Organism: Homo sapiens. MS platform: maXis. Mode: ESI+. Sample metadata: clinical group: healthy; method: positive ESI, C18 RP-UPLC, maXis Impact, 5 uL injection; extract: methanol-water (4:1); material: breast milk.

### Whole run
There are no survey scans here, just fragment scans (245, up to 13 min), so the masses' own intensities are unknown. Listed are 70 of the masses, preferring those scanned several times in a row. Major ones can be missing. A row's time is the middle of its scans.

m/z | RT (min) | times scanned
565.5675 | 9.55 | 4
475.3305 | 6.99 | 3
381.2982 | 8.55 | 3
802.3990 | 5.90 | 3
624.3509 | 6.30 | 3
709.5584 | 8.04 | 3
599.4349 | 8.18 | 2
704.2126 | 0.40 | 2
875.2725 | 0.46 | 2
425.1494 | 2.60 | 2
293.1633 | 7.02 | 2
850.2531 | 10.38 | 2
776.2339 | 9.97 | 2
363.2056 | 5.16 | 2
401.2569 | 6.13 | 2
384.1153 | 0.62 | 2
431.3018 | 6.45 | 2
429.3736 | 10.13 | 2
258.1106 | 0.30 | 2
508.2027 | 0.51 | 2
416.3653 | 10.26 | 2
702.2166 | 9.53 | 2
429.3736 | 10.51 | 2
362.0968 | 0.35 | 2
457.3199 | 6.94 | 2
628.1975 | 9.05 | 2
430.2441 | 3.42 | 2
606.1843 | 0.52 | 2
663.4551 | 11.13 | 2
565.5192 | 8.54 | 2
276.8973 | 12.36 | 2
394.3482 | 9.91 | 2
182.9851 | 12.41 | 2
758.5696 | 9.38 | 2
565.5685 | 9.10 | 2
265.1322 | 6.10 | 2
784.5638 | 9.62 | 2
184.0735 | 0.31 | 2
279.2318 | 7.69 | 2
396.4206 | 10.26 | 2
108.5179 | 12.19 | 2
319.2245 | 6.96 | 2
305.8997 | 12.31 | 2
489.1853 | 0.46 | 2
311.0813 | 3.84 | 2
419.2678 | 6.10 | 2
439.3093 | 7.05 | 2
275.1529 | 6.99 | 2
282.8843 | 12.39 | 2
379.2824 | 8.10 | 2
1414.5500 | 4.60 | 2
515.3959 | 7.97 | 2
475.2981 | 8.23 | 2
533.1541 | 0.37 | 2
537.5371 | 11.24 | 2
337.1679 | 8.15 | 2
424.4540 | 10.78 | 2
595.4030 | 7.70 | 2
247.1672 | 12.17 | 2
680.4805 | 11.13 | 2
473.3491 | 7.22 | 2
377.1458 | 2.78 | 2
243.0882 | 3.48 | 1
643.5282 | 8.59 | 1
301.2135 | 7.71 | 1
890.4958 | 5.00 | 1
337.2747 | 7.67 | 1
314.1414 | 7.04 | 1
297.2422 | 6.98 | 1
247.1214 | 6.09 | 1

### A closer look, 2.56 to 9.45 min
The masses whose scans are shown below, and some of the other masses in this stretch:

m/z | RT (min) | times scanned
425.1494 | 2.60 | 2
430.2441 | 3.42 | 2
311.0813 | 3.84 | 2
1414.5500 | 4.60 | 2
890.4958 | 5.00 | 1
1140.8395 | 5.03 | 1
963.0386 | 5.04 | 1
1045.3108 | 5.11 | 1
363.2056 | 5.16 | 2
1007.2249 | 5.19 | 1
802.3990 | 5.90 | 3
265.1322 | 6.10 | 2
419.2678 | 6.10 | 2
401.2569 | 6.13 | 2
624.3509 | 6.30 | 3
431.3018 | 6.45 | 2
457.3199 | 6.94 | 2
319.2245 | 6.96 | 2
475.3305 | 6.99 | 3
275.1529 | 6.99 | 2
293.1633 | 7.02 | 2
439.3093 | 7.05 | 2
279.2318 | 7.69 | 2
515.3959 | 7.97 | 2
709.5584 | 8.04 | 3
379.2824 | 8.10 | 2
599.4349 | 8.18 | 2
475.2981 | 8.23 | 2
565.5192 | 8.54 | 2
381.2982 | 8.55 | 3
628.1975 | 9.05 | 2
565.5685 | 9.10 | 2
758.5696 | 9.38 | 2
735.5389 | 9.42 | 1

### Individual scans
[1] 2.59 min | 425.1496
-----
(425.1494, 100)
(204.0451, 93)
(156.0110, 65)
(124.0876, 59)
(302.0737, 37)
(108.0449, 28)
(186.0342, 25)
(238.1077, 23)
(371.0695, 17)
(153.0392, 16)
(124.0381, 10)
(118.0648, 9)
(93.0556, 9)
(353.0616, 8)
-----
Best ion formula, uncertain: C18H25N4O6S+.
Peaks: m/z 425.1494 precursor; m/z 302.0737 C15H14N2O3S+•; m/z 238.1077 C12H16NO4+; m/z 156.0110 C6H6NO2S+; m/z 153.0392 C4H9O6+; m/z 124.0876 C6H10N3+; m/z 124.0381 C4H4N4O+•; m/z 118.0648 C8H8N+; m/z 108.0449 C6H6NO+; m/z 93.0556 C3H9O3+
Candidates for C18H24N4O6S [M+H]+, with the chance of each: 15% Cc1cc(C)nc(NS(=O)(=O)c2ccc(NC3OC(C)C(O)C(O)C3O)cc2)n1 (in silico); 85% something else

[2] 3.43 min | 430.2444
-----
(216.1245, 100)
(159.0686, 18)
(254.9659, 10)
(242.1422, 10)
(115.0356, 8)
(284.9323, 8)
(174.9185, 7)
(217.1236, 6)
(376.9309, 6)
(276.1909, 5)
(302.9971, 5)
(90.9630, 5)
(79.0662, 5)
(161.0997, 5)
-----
Best ion formula, uncertain: C21H36NO8+. This scan alone may not settle the call.
Peaks: m/z 217.1236 C14H17O2+; m/z 216.1245 C10H18NO4+; m/z 159.0686 C10H9NO+•

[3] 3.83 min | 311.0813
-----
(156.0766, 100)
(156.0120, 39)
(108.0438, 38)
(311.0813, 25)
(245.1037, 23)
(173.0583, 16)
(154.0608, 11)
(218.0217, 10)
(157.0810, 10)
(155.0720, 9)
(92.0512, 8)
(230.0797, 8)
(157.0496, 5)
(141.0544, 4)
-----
Likely Sulfadimethoxine, COc1cc(NS(=O)(=O)c2ccc(N)cc2)nc(OC)n1 (C12H14N4O4S, [M+H]+).
Peaks: m/z 311.0813 precursor; m/z 245.1037 C12H13N4O2+ (H2O2S lost); m/z 173.0583 C9H7N3O+•; m/z 157.0496 C7H9O4+; m/z 156.0766 C6H10N3O2+ from *Nc1cc(OC)nc(OC)n1; m/z 156.0120 C6H6NO2S+ from *S(=O)(=O)c1ccc(N)cc1; m/z 154.0608 C6H8N3O2+ from *Nc1cc(OC)nc(OC)n1; m/z 108.0438 C6H6NO+
Candidates for C12H14N4O4S [M+H]+, with the chance of each: 77% Sulfadimethoxine, COc1cc(NS(=O)(=O)c2ccc(N)cc2)nc(OC)n1; 9% sulphamoprine, COc1cc(OC)nc(NS(=O)(=O)c2ccc(N)cc2)n1; 5% Sulfadoxine, COc1ncnc(NS(=O)(=O)c2ccc(N)cc2)c1OC; 9% something else

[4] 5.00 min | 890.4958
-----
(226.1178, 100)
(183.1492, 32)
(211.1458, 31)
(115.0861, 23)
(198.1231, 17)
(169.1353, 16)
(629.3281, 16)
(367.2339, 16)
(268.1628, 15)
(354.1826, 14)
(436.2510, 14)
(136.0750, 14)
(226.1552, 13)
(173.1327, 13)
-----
By mass alone: 173.1327 C13H17+, 115.0861 C5H11N2O+. Formula: undetermined. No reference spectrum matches.

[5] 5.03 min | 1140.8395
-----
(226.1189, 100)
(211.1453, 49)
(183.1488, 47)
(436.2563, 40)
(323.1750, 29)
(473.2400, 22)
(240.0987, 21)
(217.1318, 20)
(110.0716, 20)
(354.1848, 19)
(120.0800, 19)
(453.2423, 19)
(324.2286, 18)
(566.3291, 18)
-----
By mass alone: 110.0716 C5H8N3+. Formula: undetermined. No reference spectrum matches.

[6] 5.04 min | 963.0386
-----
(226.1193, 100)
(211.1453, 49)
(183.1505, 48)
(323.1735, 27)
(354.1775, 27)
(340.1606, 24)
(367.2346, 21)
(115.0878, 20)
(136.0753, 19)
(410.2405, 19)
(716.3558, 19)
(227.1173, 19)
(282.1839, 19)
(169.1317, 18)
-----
Formula: undetermined. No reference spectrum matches.

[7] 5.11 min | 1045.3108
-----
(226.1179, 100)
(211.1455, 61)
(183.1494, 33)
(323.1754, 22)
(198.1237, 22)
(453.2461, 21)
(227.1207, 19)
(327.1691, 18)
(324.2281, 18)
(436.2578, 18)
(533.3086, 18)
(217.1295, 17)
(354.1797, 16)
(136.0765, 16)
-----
By mass alone: 136.0765 C8H10NO+. Formula: undetermined. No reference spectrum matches.

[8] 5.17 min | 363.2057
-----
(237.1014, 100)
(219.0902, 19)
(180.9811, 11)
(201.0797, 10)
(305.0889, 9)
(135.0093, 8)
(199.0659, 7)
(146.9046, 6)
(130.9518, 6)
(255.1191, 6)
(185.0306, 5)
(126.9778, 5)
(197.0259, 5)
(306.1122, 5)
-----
Best ion formula, uncertain: C23H27N2O2+.

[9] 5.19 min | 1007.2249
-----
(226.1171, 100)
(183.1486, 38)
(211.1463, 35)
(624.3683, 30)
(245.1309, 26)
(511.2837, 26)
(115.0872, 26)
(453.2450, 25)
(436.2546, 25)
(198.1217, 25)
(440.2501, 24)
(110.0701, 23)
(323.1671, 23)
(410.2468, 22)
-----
By mass alone: 115.0872 C5H11N2O+. Formula: undetermined. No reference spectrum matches.

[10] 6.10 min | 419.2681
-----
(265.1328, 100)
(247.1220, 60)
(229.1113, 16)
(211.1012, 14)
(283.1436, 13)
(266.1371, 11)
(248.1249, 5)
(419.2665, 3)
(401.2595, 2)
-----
Ranked ion formulas (unconfirmed): C19H39N4O4S+ 0.11. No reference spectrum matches.

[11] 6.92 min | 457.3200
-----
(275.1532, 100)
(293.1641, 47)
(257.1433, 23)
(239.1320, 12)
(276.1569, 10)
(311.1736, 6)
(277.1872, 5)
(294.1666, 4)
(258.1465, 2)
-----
Ranked ion formulas (unconfirmed): C23H45N4O3S+ 0.10. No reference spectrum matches.

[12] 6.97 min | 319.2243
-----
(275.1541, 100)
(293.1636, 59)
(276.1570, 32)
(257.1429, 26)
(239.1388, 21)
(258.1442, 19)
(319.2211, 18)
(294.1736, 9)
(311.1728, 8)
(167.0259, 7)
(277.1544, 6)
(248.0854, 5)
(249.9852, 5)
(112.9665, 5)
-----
Best ion formula, uncertain: C18H32NaO3+. Another ion of the same compound would help confirm this. Some main peaks are unassigned, so the spectrum may be mixed.

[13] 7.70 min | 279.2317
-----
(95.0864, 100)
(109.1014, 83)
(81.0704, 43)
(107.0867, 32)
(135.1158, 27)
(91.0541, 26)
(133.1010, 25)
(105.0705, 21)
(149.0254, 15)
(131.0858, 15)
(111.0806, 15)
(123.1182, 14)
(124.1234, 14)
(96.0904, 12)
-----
Probably FA 18:3, C18H30O2, as [M+H]+.
Peaks: m/z 133.1010 C10H13+; m/z 131.0858 C10H11+; m/z 111.0806 C7H11O+; m/z 109.1014 C8H13+; m/z 107.0867 C8H11+; m/z 105.0705 C8H9+; m/z 95.0864 C7H11+; m/z 91.0541 C7H7+; m/z 81.0704 C6H9+

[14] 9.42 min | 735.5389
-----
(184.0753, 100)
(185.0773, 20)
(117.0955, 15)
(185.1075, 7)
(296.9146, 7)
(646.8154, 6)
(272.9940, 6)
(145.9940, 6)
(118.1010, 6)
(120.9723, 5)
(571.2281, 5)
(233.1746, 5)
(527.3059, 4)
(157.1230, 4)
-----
Best ion formula, uncertain: C42H76N2O6P+. This scan alone may not settle the call.
Peaks: m/z 185.1075 C12H13N2+; m/z 184.0753 C12H10NO+; m/z 157.1230 C9H17O2+

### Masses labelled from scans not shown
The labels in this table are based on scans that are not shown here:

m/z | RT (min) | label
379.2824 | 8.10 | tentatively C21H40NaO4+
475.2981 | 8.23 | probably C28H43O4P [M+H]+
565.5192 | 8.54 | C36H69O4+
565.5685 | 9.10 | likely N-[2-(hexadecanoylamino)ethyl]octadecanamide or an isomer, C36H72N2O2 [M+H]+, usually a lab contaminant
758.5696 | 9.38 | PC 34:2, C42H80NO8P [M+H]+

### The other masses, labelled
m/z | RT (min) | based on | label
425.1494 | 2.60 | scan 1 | tentatively C18H25N4O6S+
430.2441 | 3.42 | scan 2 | tentatively C21H36NO8+
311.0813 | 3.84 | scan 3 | likely Sulfadimethoxine, C12H14N4O4S [M+H]+, often an added standard
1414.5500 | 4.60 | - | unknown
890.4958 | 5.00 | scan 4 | unknown
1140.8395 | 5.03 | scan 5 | unknown
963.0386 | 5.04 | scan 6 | unknown
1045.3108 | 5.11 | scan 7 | unknown
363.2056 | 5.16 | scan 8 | tentatively C23H27N2O2+
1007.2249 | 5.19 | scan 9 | unknown
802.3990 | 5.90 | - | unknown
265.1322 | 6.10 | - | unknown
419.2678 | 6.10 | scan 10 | unknown
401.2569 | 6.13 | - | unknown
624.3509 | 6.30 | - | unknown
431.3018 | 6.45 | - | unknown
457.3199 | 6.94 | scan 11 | unknown
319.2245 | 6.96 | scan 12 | tentatively C18H32NaO3+ (the spectrum may be mixed)
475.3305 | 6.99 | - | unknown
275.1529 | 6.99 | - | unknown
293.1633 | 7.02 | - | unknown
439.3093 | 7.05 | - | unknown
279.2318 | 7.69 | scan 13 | likely FA 18:3, C18H30O2 [M+H]+
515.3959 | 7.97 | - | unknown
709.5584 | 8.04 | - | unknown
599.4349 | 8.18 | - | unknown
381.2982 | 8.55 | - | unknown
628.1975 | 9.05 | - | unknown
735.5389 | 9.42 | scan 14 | tentatively C42H76N2O6P+